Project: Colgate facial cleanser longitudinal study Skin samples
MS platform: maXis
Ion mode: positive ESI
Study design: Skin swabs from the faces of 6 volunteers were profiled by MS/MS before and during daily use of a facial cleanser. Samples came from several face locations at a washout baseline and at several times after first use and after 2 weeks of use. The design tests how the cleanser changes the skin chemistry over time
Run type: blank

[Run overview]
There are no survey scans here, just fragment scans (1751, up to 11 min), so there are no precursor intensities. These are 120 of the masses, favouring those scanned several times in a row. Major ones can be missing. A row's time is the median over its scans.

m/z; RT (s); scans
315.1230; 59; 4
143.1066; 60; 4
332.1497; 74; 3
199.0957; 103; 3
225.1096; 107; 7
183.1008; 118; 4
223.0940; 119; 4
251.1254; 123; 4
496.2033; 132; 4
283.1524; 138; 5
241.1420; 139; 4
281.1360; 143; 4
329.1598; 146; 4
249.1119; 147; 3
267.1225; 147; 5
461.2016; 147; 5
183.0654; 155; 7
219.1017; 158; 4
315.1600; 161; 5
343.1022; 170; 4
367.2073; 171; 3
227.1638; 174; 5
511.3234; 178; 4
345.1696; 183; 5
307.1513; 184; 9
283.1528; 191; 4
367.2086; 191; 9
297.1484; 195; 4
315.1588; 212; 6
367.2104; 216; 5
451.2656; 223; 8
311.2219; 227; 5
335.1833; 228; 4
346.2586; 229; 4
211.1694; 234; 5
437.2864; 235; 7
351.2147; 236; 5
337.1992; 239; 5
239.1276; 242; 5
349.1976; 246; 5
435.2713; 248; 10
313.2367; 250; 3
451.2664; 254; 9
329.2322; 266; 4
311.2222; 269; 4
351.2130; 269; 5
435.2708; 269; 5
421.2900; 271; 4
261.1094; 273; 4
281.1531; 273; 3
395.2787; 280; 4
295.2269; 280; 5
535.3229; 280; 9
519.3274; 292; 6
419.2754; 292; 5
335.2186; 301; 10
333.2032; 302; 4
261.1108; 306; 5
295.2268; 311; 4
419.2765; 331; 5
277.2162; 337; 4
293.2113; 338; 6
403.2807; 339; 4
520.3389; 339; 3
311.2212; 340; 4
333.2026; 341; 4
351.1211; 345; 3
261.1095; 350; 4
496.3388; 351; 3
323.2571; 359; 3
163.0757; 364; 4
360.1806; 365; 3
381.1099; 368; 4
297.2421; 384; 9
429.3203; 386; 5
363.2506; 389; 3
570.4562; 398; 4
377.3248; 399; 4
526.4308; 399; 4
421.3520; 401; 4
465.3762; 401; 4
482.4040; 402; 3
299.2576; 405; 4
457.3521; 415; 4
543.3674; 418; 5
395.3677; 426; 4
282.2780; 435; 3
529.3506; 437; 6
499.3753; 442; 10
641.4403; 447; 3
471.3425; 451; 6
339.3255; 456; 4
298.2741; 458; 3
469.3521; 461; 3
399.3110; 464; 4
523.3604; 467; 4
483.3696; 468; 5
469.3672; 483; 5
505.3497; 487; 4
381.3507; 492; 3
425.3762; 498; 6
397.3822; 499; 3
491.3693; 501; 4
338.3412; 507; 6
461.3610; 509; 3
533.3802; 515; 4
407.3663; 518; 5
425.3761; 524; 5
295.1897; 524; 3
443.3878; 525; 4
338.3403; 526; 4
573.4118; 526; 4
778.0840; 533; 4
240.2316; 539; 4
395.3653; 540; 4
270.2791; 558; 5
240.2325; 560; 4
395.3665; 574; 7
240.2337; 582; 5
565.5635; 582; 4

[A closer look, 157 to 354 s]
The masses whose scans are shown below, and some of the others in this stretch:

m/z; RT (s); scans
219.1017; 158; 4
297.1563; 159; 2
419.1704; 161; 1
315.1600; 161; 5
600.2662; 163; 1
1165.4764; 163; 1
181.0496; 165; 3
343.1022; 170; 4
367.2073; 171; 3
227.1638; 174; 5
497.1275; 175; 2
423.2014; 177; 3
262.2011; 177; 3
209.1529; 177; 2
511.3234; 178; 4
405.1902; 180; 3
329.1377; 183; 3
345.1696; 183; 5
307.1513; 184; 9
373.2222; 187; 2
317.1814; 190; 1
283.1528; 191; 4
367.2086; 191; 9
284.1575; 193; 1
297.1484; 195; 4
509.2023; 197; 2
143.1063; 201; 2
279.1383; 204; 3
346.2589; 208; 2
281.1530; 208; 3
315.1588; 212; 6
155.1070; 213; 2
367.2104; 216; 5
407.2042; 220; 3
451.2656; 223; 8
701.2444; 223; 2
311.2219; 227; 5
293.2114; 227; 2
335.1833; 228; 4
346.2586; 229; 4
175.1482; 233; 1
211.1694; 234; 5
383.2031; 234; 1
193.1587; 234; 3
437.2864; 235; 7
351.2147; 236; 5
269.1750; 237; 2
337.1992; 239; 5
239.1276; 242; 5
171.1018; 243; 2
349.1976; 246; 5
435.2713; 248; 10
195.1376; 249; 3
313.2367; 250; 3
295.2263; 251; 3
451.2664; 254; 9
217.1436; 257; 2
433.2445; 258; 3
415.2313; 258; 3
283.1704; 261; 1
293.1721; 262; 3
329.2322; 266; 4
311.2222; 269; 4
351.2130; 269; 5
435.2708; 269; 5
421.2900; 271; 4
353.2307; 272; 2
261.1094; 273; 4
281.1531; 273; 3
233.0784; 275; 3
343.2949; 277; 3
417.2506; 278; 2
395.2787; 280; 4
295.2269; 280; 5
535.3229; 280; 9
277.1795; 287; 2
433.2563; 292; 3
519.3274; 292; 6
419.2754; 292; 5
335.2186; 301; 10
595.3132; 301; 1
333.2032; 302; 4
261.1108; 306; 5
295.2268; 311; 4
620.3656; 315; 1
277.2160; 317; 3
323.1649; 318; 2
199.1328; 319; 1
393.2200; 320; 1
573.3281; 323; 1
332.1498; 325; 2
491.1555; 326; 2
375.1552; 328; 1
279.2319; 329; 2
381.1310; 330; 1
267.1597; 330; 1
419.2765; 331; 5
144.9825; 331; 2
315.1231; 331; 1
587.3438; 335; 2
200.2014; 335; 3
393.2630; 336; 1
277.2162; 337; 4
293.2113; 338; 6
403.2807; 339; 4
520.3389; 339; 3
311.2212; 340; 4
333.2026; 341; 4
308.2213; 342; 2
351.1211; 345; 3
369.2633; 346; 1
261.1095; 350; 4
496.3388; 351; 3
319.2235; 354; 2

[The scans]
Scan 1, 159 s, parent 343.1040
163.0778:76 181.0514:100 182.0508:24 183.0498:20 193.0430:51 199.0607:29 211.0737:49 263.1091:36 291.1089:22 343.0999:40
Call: Best ion formula, uncertain: C15H19O9+. This scan alone may not settle the call. Much of the strong signal is not assigned to this ion.

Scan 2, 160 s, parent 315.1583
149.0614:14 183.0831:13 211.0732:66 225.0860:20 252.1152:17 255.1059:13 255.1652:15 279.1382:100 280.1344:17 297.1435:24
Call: Ion C19H23O4+, likely [M+H]+ of C19H22O4; structure open. Much of the strong signal is not assigned to this ion.

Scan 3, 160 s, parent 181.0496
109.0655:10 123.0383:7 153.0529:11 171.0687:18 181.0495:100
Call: Best ion formula, uncertain: C9H9O4+.

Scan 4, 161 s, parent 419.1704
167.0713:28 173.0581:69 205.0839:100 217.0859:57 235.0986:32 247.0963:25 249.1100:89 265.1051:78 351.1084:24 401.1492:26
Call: [M+H]+ of C22H26O8, probably syringaresinol, COc1cc(C2OCC3C(c4cc(OC)c(O)c(OC)c4)OCC23)cc(OC)c1O. (p = 0.71). Likely class: Furanoid lignans.
Possible structures for C22H26O8 [M+H]+ (probability):
- 71% syringaresinol, COc1cc(C2OCC3C(c4cc(OC)c(O)c(OC)c4)OCC23)cc(OC)c1O
- 6% COc1cc(O)cc(OC)c1C1OCC2C(c3c(OC)cc(O)cc3OC)OCC12
- 23% other
Annotated peaks:
- m/z 351.1084 C17H19O8+
- m/z 265.1051 C14H17O5+ (piece *C1OCC2C(c3cc(OC)c(O)c(OC)c3)OCC12)
- m/z 249.1100 C14H17O4+
- m/z 247.0963 C14H15O4+
- m/z 217.0859 C13H13O3+
- m/z 205.0839 C12H13O3+
- m/z 173.0581 C11H9O2+
- m/z 167.0713 C9H11O3+

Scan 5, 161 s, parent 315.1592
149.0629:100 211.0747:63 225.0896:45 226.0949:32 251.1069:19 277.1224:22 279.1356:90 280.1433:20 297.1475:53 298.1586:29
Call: Ion C19H23O4+, likely [M+H]+ of C19H22O4; structure open.

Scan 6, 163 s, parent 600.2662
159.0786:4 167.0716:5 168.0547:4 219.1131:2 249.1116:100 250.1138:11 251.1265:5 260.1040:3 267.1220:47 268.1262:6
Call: [M+NH4]+ of C28H38O13; a weak lead is Lyoniresinol 9'-glucoside, COc1cc(C2c3c(cc(OC)c(O)c3OC)CC(CO)C2COC2OC(CO)C(O)C(O)C2O)cc(OC)c1O or something close to it. (p = 0.55). Likely class: Lignan glycosides.
Annotated peaks:
- m/z 267.1220 C14H19O5+
- m/z 251.1265 C14H19O4+
- m/z 249.1116 C14H17O4+

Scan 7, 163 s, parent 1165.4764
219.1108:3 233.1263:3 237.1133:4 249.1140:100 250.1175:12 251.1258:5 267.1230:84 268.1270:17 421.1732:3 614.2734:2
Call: Appears at about the same time as scan 6, and the two masses fit one molecule, C28H38O13, as [M+NH4]+ there and [2M+H]+ here. So this ion is probably C56H77O26+.

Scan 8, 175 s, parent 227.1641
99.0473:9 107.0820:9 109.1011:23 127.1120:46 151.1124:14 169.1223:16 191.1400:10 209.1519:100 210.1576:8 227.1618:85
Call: Ion C13H23O3+, likely [M+H]+ of C13H22O3; structure open. (p = 0.96).
Possible structures for C13H22O3 [M+H]+ (probability):
- 24% 6,6-dimethyl-2,5,10-undecanetrione, CC(=O)CCCC(C)(C)C(=O)CCC(C)=O
- 76% other
Annotated peaks:
- m/z 227.1618 C13H23O3+ (precursor)
- m/z 209.1519 C13H21O2+
- m/z 169.1223 C10H17O2+
- m/z 151.1124 C10H15O+
- m/z 127.1120 C8H15O+
- m/z 109.1011 C8H13+

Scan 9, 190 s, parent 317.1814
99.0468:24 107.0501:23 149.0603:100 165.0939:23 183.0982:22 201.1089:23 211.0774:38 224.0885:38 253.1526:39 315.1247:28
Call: By mass alone: 107.0501 C7H7O+. No confident formula. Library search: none.

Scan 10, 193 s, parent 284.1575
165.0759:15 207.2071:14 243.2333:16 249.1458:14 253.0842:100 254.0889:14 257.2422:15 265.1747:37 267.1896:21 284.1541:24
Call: No confident formula. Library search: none.

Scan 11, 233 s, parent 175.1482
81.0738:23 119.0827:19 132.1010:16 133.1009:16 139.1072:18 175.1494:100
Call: Composition C13H19+; not identified further. Another ion of the same compound would help confirm this.

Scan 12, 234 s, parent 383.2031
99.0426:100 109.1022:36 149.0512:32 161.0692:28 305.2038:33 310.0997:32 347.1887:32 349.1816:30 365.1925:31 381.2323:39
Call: Neutral losses: H2O to 365.1925. By mass alone: 109.1022 C8H13+. No confident formula. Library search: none.

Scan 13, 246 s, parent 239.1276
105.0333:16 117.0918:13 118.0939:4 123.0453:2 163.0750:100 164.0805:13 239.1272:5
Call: Ion C13H19O4+, likely [M+H]+ of C13H18O4; structure open. (p = 0.99). Likely class: Benzene and substituted derivatives.
Annotated peaks:
- m/z 239.1272 C13H19O4+ (precursor)
- m/z 163.0750 C10H11O2+
- m/z 117.0918 C6H13O2+
- m/z 105.0333 C7H5O+

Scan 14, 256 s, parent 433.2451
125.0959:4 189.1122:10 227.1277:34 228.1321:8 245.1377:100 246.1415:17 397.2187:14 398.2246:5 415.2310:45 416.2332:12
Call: Best ion formula, uncertain: C21H37O9+.
Annotated peaks:
- m/z 415.2310 C21H35O8+
- m/z 397.2187 C21H33O7+
- m/z 245.1377 C12H21O5+
- m/z 227.1277 C12H19O4+
- m/z 189.1122 C9H17O4+
- m/z 125.0959 C8H13O+

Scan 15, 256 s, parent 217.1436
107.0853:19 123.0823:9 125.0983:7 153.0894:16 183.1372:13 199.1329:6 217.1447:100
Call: Ion C11H21O4+, likely [M+H]+ of C11H20O4; structure open. (p = 0.82).
Possible structures for C11H20O4 [M+H]+ (probability):
- 11% ethyl (2R)-2-(6-hydroxyhexyl)oxirane-2-carboxylate, CCOC(=O)C1(CCCCCCO)CO1
- 89% other
Annotated peaks:
- m/z 217.1447 C11H21O4+ (precursor)
- m/z 199.1329 C11H19O3+
- m/z 153.0894 C9H13O2+
- m/z 107.0853 C8H11+

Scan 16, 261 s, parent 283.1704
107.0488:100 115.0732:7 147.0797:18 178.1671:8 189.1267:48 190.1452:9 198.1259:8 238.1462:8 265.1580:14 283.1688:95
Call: Ion C19H23O2+, likely [M+H]+ of C19H22O2; structure open. This scan alone may not settle the call. (p = 0.74).
Annotated peaks:
- m/z 283.1688 C19H23O2+ (precursor)
- m/z 265.1580 C19H21O+
- m/z 189.1267 C13H17O+
- m/z 147.0797 C10H11O+
- m/z 107.0488 C7H7O+

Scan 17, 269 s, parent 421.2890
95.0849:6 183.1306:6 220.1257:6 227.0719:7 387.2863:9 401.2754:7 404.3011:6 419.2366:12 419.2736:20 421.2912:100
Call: Best ion formula, uncertain: C20H41N2O7+. Another ion of the same compound would help confirm this.

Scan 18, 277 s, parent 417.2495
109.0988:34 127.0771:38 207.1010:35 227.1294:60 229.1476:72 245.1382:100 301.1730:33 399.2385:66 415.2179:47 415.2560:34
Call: Neutral losses: H2O to 399.2385. No confident formula. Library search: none.

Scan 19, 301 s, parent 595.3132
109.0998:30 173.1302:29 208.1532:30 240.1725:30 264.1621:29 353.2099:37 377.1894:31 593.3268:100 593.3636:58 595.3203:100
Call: No confident formula. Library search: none.

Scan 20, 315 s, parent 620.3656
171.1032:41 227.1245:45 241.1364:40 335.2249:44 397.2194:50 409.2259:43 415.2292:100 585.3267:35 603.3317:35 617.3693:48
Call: Composition C30H54NO12+; not identified further. This scan alone may not settle the call. (p = 0.92).
Annotated peaks:
- m/z 603.3317 C30H51O12+
- m/z 585.3267 C30H49O11+
- m/z 415.2292 C21H35O8+
- m/z 397.2194 C21H33O7+

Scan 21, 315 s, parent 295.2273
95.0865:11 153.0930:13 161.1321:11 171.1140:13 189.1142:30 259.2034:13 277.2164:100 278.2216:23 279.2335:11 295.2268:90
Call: Composition C18H31O3+; not identified further. (p = 0.97).
Annotated peaks:
- m/z 295.2268 C18H31O3+ (precursor)
- m/z 277.2164 C18H29O2+
- m/z 259.2034 C18H27O+
- m/z 161.1321 C12H17+
- m/z 95.0865 C7H11+

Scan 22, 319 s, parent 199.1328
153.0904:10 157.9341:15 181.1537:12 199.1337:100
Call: Best ion formula, uncertain: C11H19O3+. Another ion of the same compound would help confirm this.

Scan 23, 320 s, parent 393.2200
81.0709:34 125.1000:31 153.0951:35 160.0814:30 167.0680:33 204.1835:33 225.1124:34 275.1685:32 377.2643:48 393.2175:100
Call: By mass alone: 81.0709 C6H9+. No confident formula. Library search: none.

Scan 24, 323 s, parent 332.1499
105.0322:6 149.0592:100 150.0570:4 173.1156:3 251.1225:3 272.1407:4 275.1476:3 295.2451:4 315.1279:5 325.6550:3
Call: Best ion formula, uncertain: C18H22NO5+. This scan alone may not settle the call. (p = 0.84).
Possible structures for C18H18O5 [M+NH4]+ (probability):
- 29% Diethylene glycol dibenzoate, O=C(OCCOCCOC(=O)c1ccccc1)c1ccccc1
- 71% other
Annotated peaks:
- m/z 149.0592 C9H9O2+
- m/z 105.0322 C7H5O+

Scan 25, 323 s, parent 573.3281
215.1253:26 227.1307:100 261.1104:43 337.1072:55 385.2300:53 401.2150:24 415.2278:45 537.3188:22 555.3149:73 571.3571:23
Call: Neutral losses: H2O to 555.3149. No confident formula. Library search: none.

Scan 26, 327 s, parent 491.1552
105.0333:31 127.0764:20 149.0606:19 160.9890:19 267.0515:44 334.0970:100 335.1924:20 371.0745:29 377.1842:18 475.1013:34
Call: Best ion formula, uncertain: C24H27O11+. This scan alone may not settle the call. Much of the strong signal is not assigned to this ion.

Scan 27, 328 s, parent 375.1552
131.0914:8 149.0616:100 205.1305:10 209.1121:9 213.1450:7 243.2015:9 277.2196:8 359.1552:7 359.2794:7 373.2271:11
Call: Best ion formula, uncertain: C19H23N2O6+. This scan alone may not settle the call. Much of the strong signal is not assigned to this ion.

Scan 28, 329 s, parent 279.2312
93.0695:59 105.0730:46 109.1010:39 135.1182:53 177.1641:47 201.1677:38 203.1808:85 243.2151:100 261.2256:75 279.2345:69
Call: By mass alone: 109.1010 C8H13+, 93.0695 C7H9+. No confident formula. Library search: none.

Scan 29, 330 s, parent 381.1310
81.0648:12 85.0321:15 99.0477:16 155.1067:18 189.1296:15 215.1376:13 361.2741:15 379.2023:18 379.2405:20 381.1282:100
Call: Best ion formula, uncertain: C20H22NaO6+. This scan alone may not settle the call. Much of the strong signal is not assigned to this ion.

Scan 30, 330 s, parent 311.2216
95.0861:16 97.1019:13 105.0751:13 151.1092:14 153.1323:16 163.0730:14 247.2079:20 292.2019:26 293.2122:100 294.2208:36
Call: Ion C18H31O4+, likely [M+H]+ of C18H30O4; structure open. (p = 0.77).
Annotated peaks:
- m/z 293.2122 C18H29O3+
- m/z 97.1019 C7H13+
- m/z 95.0861 C7H11+

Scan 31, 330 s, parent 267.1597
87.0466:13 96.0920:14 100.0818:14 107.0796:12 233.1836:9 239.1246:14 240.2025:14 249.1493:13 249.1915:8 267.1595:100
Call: Best ion formula, uncertain: C15H23O4+. This scan alone may not settle the call.

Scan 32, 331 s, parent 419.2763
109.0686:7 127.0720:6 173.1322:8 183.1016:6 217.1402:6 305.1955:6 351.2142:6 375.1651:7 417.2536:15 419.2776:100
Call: Best ion formula, uncertain: C25H39O5+. This scan alone may not settle the call.

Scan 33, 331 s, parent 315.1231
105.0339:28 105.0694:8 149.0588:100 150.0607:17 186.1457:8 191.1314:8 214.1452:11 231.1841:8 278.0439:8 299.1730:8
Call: [M+H]+ of C18H18O5; best candidate, uncertain: Diethylene glycol dibenzoate, O=C(OCCOCCOC(=O)c1ccccc1)c1ccccc1. (p = 0.54).
Possible structures for C18H18O5 [M+H]+ (probability):
- 54% Diethylene glycol dibenzoate, O=C(OCCOCCOC(=O)c1ccccc1)c1ccccc1
- 46% other
Annotated peaks:
- m/z 149.0588 C9H9O2+
- m/z 105.0694 C8H9+
- m/z 105.0339 C7H5O+

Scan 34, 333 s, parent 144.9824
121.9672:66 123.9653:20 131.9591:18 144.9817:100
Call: Likely inorganic or metal-containing ion. (p = 0.80)

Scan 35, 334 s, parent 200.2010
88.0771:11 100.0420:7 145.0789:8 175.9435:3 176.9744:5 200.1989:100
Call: Composition C12H26NO+; not identified further. This scan alone may not settle the call.

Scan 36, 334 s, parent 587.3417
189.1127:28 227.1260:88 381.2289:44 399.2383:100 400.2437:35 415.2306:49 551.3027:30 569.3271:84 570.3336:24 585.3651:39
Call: Best ion formula, uncertain: C30H51O11+. (p = 0.54).
Annotated peaks:
- m/z 569.3271 C30H49O10+
- m/z 415.2306 C21H35O8+
- m/z 399.2383 C21H35O7+
- m/z 381.2289 C21H33O6+
- m/z 227.1260 C12H19O4+
- m/z 189.1127 C9H17O4+

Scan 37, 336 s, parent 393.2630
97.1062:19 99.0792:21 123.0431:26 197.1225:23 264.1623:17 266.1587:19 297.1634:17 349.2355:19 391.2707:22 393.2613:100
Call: Best ion formula, uncertain: C23H37O5+. Much of the strong signal is not assigned to this ion.

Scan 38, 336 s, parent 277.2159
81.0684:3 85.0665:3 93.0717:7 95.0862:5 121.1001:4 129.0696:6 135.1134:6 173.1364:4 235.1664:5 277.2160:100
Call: Composition C18H29O2+; not identified further.

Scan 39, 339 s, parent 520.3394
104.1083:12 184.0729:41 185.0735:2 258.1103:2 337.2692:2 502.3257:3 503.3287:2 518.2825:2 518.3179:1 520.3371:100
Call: Fragments are those of a lysophosphatidylcholine. Mass fits LPC 18:2, C26H50NO7P, as [M+H]+.
Annotated peaks:
- m/z 520.3371 C26H51NO7P+ (precursor)
- m/z 502.3257 C26H49NO6P+
- m/z 184.0729 C5H15NO4P+

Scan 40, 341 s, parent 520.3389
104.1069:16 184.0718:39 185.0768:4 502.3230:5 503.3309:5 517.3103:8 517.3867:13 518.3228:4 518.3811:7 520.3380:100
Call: lysophosphatidylcholine; LPC 18:2; C26H50NO7P; [M+H]+. Double-bond position and branching are not determined.
Annotated peaks:
- m/z 520.3380 C26H51NO7P+ (precursor)
- m/z 184.0718 C5H15NO4P+
- m/z 104.1069 C5H14NO+

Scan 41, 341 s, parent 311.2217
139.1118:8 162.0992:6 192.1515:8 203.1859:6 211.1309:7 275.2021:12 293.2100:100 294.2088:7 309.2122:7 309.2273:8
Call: Ion C18H31O4+, likely [M+H]+ of C18H30O4; structure open. (p = 0.92).
Annotated peaks:
- m/z 293.2100 C18H29O3+
- m/z 275.2021 C18H27O2+
- m/z 211.1309 C12H19O3+
- m/z 139.1118 C9H15O+

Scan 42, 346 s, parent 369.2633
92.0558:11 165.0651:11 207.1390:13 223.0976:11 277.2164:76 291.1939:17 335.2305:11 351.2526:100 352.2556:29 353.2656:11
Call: Ion C21H37O5+, likely [M+H]+ of C21H36O5; structure open. (p = 0.82).
Annotated peaks:
- m/z 351.2526 C21H35O4+
- m/z 291.1939 C18H27O3+
- m/z 277.2164 C18H29O2+
- m/z 207.1390 C13H19O2+

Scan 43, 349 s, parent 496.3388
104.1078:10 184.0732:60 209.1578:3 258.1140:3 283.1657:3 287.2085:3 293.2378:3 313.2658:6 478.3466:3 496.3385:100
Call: [M+H]+ of LPC 16:0, C24H50NO7P (rule-based lipid annotation).
Annotated peaks:
- m/z 496.3385 C24H51NO7P+ (precursor)
- m/z 283.1657 C12H28O5P+
- m/z 184.0732 C5H15NO4P+
- m/z 104.1078 C5H14NO+

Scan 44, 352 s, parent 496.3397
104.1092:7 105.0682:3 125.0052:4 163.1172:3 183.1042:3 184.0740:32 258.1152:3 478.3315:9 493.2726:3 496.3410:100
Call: Composition C24H51NO7P+; not identified further. (p = 1.00). Likely class: Glycerophospholipids.
Annotated peaks:
- m/z 496.3410 C24H51NO7P+ (precursor)
- m/z 478.3315 C24H49NO6P+

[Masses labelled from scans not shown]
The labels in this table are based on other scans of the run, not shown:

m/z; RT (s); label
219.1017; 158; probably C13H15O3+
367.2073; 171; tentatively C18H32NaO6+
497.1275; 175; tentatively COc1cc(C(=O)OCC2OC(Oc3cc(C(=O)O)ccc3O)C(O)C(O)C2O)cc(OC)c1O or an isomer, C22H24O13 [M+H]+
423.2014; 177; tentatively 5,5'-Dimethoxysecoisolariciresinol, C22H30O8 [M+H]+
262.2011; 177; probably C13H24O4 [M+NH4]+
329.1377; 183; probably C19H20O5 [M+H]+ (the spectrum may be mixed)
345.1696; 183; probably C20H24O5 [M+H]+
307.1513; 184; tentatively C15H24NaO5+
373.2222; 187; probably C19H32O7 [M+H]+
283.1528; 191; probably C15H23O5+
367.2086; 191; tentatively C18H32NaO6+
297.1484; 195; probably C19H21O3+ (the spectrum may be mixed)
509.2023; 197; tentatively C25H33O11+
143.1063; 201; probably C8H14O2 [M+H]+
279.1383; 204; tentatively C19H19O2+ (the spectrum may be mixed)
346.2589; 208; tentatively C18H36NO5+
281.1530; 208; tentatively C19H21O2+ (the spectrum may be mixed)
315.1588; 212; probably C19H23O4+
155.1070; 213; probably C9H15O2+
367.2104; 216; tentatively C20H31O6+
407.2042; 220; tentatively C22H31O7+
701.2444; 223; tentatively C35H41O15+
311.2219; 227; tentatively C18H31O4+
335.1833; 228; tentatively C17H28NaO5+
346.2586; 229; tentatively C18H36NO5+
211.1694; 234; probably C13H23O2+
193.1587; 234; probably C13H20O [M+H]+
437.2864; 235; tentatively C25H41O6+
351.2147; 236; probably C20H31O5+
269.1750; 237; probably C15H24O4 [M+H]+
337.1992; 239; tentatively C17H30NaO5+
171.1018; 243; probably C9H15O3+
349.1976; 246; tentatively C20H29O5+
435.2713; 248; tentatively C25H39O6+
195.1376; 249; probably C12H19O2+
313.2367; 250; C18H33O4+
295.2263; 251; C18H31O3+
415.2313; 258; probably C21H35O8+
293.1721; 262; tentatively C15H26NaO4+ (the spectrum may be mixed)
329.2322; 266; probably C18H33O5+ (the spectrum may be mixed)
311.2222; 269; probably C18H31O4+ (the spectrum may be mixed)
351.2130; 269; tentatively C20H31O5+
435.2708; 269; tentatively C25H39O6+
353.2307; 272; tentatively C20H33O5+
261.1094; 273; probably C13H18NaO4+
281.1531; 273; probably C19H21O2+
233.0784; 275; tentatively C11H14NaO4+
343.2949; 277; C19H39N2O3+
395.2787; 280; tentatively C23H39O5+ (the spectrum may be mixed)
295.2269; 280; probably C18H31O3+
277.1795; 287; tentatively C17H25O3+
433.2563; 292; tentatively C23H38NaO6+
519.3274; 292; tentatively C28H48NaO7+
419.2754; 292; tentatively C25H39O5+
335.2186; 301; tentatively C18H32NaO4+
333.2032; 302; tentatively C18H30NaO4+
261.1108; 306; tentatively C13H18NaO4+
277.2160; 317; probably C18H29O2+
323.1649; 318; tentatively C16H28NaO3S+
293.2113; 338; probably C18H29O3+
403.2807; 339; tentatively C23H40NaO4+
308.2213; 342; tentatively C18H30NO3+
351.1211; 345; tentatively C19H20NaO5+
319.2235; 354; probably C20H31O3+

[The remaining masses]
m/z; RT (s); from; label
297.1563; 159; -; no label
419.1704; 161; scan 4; likely syringaresinol, C22H26O8 [M+H]+
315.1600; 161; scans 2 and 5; probably C19H22O4 [M+H]+ (the spectrum may be mixed)
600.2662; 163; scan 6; tentatively Lyoniresinol 9'-glucoside or an isomer, C28H38O13 [M+NH4]+
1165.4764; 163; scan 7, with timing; probably [2M+H]+ of the molecule that gives 600.2662 (tentatively Lyoniresinol 9'-glucoside or an isomer)
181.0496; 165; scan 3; tentatively C9H9O4+
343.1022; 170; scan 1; tentatively C15H19O9+ (the spectrum may be mixed)
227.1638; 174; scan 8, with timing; probably [M+H-H2O]+ of the molecule that gives 262.2011 (C13H24O4)
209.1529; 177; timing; probably [M+H-2H2O]+ of the molecule that gives 262.2011 (C13H24O4)
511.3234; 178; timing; probably [2M+Na]+ of the molecule that gives 262.2011 (C13H24O4)
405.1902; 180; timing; probably [M+H-H2O]+ of the molecule that gives 423.2014 (tentatively 5,5'-Dimethoxysecoisolariciresinol)
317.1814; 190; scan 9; no label
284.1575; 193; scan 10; no label
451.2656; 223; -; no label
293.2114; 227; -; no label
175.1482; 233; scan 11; probably C13H19+
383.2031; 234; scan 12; no label
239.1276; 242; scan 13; probably C13H18O4 [M+H]+
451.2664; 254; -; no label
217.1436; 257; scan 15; probably C11H20O4 [M+H]+
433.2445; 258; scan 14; tentatively C21H37O9+
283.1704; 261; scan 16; probably C19H22O2 [M+H]+
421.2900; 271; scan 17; tentatively C20H41N2O7+
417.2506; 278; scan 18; no label
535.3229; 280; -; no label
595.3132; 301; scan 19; no label
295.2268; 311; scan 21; C18H31O3+
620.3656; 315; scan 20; probably C30H54NO12+
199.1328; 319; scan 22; tentatively C11H19O3+
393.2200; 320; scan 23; no label
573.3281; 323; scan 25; no label
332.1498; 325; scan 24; tentatively C18H22NO5+
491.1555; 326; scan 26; tentatively C24H27O11+ (the spectrum may be mixed)
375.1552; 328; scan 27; tentatively C19H23N2O6+ (the spectrum may be mixed)
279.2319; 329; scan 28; no label
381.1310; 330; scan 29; tentatively C20H22NaO6+ (the spectrum may be mixed)
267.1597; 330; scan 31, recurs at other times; tentatively C15H23O4+ (perhaps background, or a peak's tail)
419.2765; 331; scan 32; tentatively C25H39O5+
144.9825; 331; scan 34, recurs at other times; probably an inorganic or metal-containing ion (perhaps background, or a peak's tail)
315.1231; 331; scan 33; tentatively Diethylene glycol dibenzoate, C18H18O5 [M+H]+, usually a lab contaminant
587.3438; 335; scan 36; tentatively C30H51O11+
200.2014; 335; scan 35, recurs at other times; probably C12H26NO+ (perhaps background, or a peak's tail)
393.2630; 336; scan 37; tentatively C23H37O5+ (the spectrum may be mixed)
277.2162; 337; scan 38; probably C18H29O2+
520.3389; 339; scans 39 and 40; LPC 18:2, C26H50NO7P [M+H]+
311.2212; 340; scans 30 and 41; probably C18H30O4 [M+H]+
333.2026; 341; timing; probably [M+Na]+ of the molecule that gives 311.2212 (C18H30O4)
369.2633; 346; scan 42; probably C21H36O5 [M+H]+
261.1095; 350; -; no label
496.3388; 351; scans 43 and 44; LPC 16:0, C24H50NO7P [M+H]+

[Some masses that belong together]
- At 163 s, 2 masses probably come from one molecule, tentatively Lyoniresinol 9'-glucoside or an isomer (C28H38O13): 600.2662 [M+NH4]+ and 1165.4764 [2M+H]+.
- At 177 s, 2 masses probably come from one molecule, tentatively 5,5'-Dimethoxysecoisolariciresinol (C22H30O8): 423.2014 [M+H]+ and 405.1902 [M+H-H2O]+.
- At 177 s, 4 masses probably come from one molecule, C13H24O4: 262.2011 [M+NH4]+, 227.1638 [M+H-H2O]+, 209.1529 [M+H-2H2O]+ and 511.3234 [2M+Na]+.
- At 340 s, 2 masses probably come from one molecule, C18H30O4: 311.2212 [M+H]+ and 333.2026 [M+Na]+.